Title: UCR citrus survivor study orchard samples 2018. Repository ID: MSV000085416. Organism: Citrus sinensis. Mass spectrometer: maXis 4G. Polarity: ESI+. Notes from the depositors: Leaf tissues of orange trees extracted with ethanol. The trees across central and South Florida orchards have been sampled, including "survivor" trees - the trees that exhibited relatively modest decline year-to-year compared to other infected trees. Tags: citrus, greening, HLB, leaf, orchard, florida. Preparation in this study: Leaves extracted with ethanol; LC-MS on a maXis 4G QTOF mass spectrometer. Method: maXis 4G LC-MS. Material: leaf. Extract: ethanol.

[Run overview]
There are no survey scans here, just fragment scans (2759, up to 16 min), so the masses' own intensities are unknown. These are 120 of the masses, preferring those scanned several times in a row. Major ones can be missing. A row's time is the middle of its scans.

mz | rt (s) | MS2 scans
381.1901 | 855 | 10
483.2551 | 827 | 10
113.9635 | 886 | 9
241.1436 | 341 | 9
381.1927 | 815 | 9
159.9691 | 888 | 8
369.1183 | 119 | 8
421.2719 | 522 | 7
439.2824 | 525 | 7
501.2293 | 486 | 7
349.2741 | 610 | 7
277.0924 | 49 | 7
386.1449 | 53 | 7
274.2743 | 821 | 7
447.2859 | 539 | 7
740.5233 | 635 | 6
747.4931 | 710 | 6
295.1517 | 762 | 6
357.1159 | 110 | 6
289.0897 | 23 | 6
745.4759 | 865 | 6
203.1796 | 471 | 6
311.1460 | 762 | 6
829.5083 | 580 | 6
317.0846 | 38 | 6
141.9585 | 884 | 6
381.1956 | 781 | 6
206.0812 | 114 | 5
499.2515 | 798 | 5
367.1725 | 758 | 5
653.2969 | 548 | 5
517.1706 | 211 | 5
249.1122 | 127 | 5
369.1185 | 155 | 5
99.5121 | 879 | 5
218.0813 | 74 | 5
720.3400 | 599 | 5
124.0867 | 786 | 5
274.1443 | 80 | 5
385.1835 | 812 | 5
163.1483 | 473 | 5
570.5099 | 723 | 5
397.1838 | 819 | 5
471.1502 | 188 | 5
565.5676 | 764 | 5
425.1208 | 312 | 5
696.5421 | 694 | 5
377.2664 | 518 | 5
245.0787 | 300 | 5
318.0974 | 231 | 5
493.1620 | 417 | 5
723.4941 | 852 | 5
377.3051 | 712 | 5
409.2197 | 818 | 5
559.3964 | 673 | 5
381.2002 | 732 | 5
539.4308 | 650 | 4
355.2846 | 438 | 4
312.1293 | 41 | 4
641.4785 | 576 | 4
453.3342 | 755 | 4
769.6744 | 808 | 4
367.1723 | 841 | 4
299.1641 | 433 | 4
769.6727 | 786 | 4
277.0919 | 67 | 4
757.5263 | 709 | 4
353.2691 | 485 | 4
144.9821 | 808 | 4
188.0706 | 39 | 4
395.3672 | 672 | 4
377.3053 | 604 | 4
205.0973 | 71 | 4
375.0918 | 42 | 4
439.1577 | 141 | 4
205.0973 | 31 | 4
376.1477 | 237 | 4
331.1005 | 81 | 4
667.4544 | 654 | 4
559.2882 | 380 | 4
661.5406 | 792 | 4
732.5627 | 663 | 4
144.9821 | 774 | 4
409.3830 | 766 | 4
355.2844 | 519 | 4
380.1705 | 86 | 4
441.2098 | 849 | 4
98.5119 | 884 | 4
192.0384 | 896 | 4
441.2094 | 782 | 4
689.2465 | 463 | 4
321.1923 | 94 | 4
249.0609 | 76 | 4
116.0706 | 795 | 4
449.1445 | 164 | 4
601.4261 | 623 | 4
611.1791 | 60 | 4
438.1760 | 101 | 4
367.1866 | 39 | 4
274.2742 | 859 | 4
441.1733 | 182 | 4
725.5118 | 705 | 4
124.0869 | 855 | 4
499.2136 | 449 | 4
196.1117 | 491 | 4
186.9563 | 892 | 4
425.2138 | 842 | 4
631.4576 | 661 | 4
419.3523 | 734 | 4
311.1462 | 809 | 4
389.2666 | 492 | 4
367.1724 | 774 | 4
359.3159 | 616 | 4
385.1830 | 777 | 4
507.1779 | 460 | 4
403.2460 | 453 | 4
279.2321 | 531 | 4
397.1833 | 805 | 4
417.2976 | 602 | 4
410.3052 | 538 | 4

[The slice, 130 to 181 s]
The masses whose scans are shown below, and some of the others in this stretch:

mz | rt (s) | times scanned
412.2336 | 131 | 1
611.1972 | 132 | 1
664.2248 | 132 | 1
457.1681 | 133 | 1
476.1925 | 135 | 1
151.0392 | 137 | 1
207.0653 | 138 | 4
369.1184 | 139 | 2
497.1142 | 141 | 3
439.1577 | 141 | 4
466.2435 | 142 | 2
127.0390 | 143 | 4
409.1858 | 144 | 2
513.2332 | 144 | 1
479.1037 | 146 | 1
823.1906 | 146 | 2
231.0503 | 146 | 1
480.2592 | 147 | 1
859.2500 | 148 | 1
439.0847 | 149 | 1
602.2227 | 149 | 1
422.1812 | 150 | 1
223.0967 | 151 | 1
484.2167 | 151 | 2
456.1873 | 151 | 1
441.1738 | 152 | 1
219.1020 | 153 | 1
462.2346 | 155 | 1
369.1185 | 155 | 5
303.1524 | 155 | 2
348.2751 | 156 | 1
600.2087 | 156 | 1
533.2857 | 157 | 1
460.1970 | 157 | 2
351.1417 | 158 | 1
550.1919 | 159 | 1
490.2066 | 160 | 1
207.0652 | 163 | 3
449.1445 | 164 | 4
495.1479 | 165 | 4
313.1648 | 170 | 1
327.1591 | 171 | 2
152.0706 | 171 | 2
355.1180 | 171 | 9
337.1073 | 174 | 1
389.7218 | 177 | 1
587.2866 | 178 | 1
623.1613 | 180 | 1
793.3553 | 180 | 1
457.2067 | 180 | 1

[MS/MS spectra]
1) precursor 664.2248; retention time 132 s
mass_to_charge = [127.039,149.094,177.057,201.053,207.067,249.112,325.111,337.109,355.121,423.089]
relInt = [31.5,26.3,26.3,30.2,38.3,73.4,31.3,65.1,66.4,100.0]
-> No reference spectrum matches. No confident formula. Fragments with one fitting formula: 127.039 C6H7O3+.

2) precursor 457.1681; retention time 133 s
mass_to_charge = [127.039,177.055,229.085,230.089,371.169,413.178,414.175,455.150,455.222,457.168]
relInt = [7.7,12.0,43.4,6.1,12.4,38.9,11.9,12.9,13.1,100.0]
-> Ion formula probably C19H30NaO11+. Another ion of the same compound would help confirm this. Estimated probability 0.66.
Assigned peaks:
127.039: C6H7O3+
177.055: C10H9O3+
229.085: C14H13O3+
371.169: C18H27O8+ (CH3NaO3 lost)
413.178: C18H30NaO9+ (CO2 lost)
457.168: precursor

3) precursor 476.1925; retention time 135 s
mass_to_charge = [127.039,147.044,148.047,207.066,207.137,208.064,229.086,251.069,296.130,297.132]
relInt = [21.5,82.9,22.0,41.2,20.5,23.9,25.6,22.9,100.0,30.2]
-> Ion formula probably C24H30NO9+. This spectrum alone may not be enough to confirm it. Estimated probability 0.54.
Assigned peaks:
127.039: C6H7O3+
147.044: C9H7O2+
207.066: C11H11O4+
207.137: C13H19O2+
229.086: C14H13O3+

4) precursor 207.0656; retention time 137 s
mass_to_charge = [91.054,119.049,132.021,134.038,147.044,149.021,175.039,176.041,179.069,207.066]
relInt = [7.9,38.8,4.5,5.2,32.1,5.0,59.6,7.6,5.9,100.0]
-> Ion formula C11H11O4+; adduct and structure open. Estimated probability 1.00.
Assigned peaks:
91.054: C7H7+
119.049: C8H7O+ (C3H4O3 lost)
147.044: C9H7O2+ (C2H4O2 lost)
175.039: C10H7O3+ (CH4O lost)
179.069: C10H11O3+ (CO lost)
207.066: precursor

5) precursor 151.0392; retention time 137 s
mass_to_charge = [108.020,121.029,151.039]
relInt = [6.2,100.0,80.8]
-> Ion C8H7O3+, likely [M+H]+ of C8H6O3; structure open. Estimated probability 0.78.
Assigned peaks:
121.029: C7H5O2+ (CH2O lost)
151.039: precursor

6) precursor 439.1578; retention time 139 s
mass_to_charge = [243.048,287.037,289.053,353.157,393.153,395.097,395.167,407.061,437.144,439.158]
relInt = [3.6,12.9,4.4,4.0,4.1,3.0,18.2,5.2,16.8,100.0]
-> Ion formula C19H28NaO10+; adduct and structure open. Estimated probability 0.96.
Assigned peaks:
243.048: C8H12NaO7+
287.037: C9H12NaO9+
289.053: C9H14NaO9+
353.157: C16H26NaO7+ (C3H2O3 lost)
393.153: C18H26NaO8+ (CH2O2 lost)
395.167: C18H28NaO8+ (CO2 lost)
439.158: precursor

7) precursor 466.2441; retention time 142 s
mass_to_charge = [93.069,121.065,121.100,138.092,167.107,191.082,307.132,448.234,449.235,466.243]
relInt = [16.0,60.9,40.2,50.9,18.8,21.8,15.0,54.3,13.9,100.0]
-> Ion C24H36NO8+, likely [M+H]+ of C24H35NO8; structure open. Estimated probability 0.93.
Assigned peaks:
93.069: C7H9+
121.065: C8H9O+
121.100: C9H13+
138.092: C8H12NO+
167.107: C10H15O2+
448.234: C24H34NO7+ (H2O lost)
466.243: precursor

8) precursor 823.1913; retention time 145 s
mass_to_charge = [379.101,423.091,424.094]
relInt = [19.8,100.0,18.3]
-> Ion formula C34H40NaO22+; adduct and structure open. Estimated probability 0.96.
Assigned peaks:
379.101: C16H20NaO9+

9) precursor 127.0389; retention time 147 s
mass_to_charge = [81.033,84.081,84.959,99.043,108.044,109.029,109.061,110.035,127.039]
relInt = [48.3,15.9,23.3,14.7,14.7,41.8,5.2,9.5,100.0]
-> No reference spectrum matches. No confident formula. Mass differences fit H2O to 109.029, CO to 99.043, CH2O2 to 81.033.

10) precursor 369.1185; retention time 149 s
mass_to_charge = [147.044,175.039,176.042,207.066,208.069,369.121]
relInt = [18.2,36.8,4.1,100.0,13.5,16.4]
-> Ion formula C17H21O9+; adduct and structure open. Estimated probability 1.00.
Assigned peaks:
147.044: C9H7O2+
175.039: C10H7O3+
207.066: C11H11O4+
369.121: precursor

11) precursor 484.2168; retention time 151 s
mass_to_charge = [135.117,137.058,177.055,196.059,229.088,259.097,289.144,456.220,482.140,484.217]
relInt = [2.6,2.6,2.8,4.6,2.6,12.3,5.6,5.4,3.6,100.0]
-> Ion C22H31N5NaO6+, likely [M+Na]+ of C22H31N5O6; structure open. Another ion of the same compound would help confirm this. Estimated probability 0.89.
Assigned peaks:
135.117: C10H15+
177.055: C10H9O3+
196.059: C8H7N5Na+
229.088: C17H11N+•
289.144: C17H21O4+
456.220: C21H31N5NaO5+ (CO lost)
484.217: precursor

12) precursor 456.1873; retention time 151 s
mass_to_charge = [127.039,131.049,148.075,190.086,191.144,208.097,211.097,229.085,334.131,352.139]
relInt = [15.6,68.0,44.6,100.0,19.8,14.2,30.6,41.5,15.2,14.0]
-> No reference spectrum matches. No confident formula. Fragments with one fitting formula: 131.049 C9H7O+, 127.039 C6H7O3+.

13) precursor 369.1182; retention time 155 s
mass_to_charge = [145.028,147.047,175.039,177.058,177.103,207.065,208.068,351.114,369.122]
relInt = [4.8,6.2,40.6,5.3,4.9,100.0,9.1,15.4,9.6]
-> Ion C17H21O9+, likely [M+H]+ of C17H20O9; structure open. Estimated probability 0.94.
Assigned peaks:
145.028: C9H5O2+
175.039: C10H7O3+
207.065: C11H11O4+
369.122: precursor
Possible structures for C17H22O10 [M+H-H2O]+ (probability):
Sinapoylhexoside, COc1cc(C=CC(=O)OC2OC(CO)C(O)C(O)C2O)cc(OC)c1O (0.13)
something else (0.87)

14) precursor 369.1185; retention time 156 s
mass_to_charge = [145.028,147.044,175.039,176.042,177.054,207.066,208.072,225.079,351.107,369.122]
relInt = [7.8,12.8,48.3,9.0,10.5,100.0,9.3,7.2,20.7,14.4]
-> Ion formula C17H21O9+; adduct and structure open. Estimated probability 1.00.
Assigned peaks:
145.028: C9H5O2+
147.044: C9H7O2+
175.039: C10H7O3+
177.054: C10H9O3+
207.066: C11H11O4+
351.107: C17H19O8+ (H2O lost)
369.122: precursor
Possible structures for C17H22O10 [M+H-H2O]+ (probability):
COc1cc(C=CC(=O)OCC(O)C(O)C(O)C(O)C=O)cc(OC)c1O (0.17)
COc1cc(C=CC(=O)OCC2OC(O)C(O)C(O)C2O)cc(OC)c1O (0.11)
Sinapoylhexoside, COc1cc(C=CC(=O)OC2OC(CO)C(O)C(O)C2O)cc(OC)c1O (0.10)
something else (0.62)

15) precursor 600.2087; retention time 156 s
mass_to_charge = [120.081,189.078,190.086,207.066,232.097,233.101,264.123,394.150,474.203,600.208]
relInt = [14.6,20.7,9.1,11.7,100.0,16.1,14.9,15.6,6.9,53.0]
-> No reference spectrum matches. No confident formula. Fragments with one fitting formula: 120.081 C8H10N+.

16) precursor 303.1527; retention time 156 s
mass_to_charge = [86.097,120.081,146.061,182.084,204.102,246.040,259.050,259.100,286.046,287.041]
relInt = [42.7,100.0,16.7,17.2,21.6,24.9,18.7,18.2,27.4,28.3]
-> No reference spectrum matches. No confident formula. Fragments with one fitting formula: 86.097 C5H12N+. Possible markers: 86.097 (leucine or isoleucine immonium).

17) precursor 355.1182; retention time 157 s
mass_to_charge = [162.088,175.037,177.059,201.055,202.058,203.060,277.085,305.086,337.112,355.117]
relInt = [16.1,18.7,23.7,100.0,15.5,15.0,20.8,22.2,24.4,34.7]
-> Ion formula C20H19O6+; adduct and structure open. A better scan would help confirm this.

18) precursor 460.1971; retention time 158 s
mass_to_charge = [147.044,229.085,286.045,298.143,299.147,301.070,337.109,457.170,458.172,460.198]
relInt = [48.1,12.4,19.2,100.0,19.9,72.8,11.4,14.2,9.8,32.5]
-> Ion C24H30NO8+, likely [M+H]+ of C24H29NO8; structure open. Estimated probability 0.95.
Assigned peaks:
147.044: C9H7O2+
229.085: C14H13O3+
298.143: C18H20NO3+
301.070: C16H13O6+
460.198: precursor
Possible structures for C24H29NO8 [M+H]+ (probability):
CN(CCc1ccc(OC2OC(CO)C(O)C(O)C2O)cc1)C(=O)C=Cc1ccc(O)cc1 (in silico) (0.19)
something else (0.81)

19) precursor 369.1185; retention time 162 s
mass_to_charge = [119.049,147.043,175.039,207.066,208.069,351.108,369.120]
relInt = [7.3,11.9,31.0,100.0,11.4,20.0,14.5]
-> Ion formula C17H21O9+; adduct and structure open. Estimated probability 1.00.
Assigned peaks:
119.049: C8H7O+
147.043: C9H7O2+
175.039: C10H7O3+
207.066: C11H11O4+
351.108: C17H19O8+ (H2O lost)
369.120: precursor

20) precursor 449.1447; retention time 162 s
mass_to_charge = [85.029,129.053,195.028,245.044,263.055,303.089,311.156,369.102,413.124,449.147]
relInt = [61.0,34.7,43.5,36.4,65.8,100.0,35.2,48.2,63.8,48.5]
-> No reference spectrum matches. No confident formula. Mass differences fit 2 H2O to 413.124.

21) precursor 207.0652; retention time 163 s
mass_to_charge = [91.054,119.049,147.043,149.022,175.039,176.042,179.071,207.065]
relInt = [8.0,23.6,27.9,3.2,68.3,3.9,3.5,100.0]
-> Ion formula C11H11O4+; adduct and structure open. Estimated probability 1.00.
Assigned peaks:
91.054: C7H7+
119.049: C8H7O+ (C3H4O3 lost)
147.043: C9H7O2+ (C2H4O2 lost)
175.039: C10H7O3+ (CH4O lost)
179.071: C10H11O3+ (CO lost)
207.065: precursor

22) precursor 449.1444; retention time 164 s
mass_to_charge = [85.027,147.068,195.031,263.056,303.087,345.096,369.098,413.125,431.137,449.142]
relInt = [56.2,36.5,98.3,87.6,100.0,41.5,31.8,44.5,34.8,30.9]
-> Ion C22H25O10+, likely [M+H]+ of C22H24O10; structure open.

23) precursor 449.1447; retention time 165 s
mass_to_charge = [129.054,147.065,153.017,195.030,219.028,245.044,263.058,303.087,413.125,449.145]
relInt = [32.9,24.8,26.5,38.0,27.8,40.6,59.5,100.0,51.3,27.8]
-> Ion formula C22H25O10+; adduct and structure open. A better scan would help confirm this.

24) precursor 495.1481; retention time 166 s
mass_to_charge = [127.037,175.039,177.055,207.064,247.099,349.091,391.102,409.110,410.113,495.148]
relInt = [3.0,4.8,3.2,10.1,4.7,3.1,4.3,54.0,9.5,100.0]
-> [M+Na]+ of C21H28O12; probably COc1cc(C=CC(=O)OCC2OC(OC(C)(C)C(=O)O)C(O)C(O)C2O)cc(OC)c1O or a near isomer. Estimated probability 0.72.
Assigned peaks:
127.037: C4H8NaO3+
175.039: C10H7O3+
177.055: C10H9O3+
207.064: C11H11O4+
349.091: C17H17O8+
391.102: C19H19O9+
409.110: C17H22NaO10+ (C4H6O2 lost)
495.148: precursor

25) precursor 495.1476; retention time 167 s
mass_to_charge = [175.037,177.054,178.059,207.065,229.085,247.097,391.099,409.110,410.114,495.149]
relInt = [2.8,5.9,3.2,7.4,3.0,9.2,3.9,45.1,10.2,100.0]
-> [M+Na]+ of C21H28O12; probably COc1cc(C=CC(=O)OCC2OC(OC(C)(C)C(=O)O)C(O)C(O)C2O)cc(OC)c1O or a near isomer. Estimated probability 0.71.
Assigned peaks:
175.037: C8H8NaO3+
177.054: C10H9O3+
207.065: C11H11O4+
229.085: C14H13O3+
391.099: C17H20NaO9+
409.110: C17H22NaO10+ (C4H6O2 lost)
495.149: precursor

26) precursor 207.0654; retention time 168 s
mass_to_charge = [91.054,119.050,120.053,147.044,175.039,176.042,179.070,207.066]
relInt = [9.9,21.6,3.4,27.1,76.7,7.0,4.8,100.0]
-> Ion formula C11H11O4+; adduct and structure open. Estimated probability 1.00.
Assigned peaks:
91.054: C7H7+
119.050: C8H7O+ (C3H4O3 lost)
147.044: C9H7O2+ (C2H4O2 lost)
175.039: C10H7O3+ (CH4O lost)
179.070: C10H11O3+ (CO lost)
207.066: precursor

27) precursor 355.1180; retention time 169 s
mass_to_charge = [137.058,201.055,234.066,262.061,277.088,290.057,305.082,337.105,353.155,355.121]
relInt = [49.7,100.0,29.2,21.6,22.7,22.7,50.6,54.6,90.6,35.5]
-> Ion C20H19O6+, likely [M+H]+ of C20H18O6; structure open.

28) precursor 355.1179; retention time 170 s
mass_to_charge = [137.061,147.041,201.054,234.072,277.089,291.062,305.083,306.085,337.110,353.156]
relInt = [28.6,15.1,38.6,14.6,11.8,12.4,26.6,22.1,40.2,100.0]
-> Ion formula probably C20H19O6+.

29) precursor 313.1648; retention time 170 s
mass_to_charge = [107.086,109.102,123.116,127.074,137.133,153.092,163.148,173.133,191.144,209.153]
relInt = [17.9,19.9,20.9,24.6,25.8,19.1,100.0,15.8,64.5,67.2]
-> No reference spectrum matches. No confident formula. Mass differences fit C6H8O6 to 137.133. Fragments with one fitting formula: 163.148 C12H19+, 123.116 C9H15+, 107.086 C8H11+.

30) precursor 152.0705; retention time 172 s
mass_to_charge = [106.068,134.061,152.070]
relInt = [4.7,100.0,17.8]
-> Tentatively N-Methylanthranilic Acid, CNc1ccccc1C(=O)O (C8H9NO2, [M+H]+). Estimated probability 0.53.
Assigned peaks:
134.061: C8H8NO+ (H2O lost)
152.070: precursor
Possible structures for C8H9NO2 [M+H]+ (probability):
N-Methylanthranilic Acid, CNc1ccccc1C(=O)O (0.53)
1,3-dihydroindole-2,2-diol, OC1(O)Cc2ccccc2N1 (0.05)
something else (0.42)

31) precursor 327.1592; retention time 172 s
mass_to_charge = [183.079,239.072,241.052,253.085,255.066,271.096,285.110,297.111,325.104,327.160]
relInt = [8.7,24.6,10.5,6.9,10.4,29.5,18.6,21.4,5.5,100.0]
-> Ion formula C20H23O4+; adduct and structure open. A better scan would help confirm this.

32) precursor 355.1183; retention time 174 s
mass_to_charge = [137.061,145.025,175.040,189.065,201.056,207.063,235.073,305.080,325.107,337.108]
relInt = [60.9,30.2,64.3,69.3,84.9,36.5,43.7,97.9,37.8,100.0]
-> Ion formula probably C20H19O6+. A better scan would help confirm this. Much of the strong signal is not assigned to this ion.

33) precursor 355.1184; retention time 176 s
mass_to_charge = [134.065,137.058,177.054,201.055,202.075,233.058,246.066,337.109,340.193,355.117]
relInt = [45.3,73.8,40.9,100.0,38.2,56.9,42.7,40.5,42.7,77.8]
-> Ion formula C20H19O6+; adduct and structure open. A better scan would help confirm this. Much of the strong signal is not assigned to this ion.

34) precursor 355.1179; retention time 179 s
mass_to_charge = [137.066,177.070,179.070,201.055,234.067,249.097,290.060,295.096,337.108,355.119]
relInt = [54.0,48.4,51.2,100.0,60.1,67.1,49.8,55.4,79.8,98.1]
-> Ion C20H19O6+, likely [M+H]+ of C20H18O6; structure open.

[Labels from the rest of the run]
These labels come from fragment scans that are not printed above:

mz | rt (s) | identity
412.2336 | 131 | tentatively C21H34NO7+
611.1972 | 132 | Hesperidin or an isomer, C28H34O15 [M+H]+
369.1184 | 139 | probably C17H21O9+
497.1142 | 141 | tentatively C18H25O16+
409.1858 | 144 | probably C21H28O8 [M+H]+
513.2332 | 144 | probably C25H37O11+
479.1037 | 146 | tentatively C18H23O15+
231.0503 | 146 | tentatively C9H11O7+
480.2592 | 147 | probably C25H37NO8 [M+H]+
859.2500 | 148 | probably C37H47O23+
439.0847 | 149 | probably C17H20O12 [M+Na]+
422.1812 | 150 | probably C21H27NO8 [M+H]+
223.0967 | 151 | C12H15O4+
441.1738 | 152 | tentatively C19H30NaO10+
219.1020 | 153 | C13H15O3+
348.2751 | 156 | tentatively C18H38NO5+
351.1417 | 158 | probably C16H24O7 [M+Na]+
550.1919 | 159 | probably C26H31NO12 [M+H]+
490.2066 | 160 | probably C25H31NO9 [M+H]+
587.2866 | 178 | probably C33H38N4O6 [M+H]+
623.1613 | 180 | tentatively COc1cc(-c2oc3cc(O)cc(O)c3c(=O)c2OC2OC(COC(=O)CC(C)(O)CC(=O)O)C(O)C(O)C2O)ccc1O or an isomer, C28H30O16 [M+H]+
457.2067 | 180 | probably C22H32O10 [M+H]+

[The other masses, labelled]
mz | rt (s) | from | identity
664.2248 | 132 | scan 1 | unassigned
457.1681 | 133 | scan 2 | tentatively C19H30NaO11+
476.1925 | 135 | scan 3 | tentatively C24H30NO9+
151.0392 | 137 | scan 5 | probably C8H6O3 [M+H]+
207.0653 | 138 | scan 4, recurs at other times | C11H11O4+ (perhaps background, or a peak's tail)
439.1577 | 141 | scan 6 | C19H28NaO10+
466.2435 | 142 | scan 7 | probably C24H35NO8 [M+H]+
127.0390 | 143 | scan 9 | unassigned
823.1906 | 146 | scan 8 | C34H40NaO22+
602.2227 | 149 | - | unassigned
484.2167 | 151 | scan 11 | probably C22H31N5O6 [M+Na]+
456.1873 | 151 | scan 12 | unassigned
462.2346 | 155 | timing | probably [M+H]+ of the molecule that gives 484.2167 (C22H31N5O6)
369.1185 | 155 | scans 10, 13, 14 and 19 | probably C17H20O9 [M+H]+
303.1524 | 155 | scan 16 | unassigned
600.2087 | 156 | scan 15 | unassigned
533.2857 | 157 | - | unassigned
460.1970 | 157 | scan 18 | probably C24H29NO8 [M+H]+
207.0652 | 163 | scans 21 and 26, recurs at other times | C11H11O4+ (perhaps background, or a peak's tail)
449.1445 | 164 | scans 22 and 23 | probably C22H24O10 [M+H]+
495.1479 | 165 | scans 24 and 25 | likely COc1cc(C=CC(=O)OCC2OC(OC(C)(C)C(=O)O)C(O)C(O)C2O)cc(OC)c1O or an isomer, C21H28O12 [M+Na]+
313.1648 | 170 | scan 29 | unassigned
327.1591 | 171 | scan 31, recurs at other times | probably C20H23O4+ (perhaps background, or a peak's tail)
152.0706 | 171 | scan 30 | tentatively N-Methylanthranilic Acid, C8H9NO2 [M+H]+
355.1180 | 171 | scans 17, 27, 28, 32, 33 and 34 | probably C20H18O6 [M+H]+
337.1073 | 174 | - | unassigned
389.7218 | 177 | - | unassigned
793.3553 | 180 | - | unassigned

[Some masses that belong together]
- At 151 s, 2 masses probably come from one molecule, C22H31N5O6: 484.2167 [M+Na]+ and 462.2346 [M+H]+.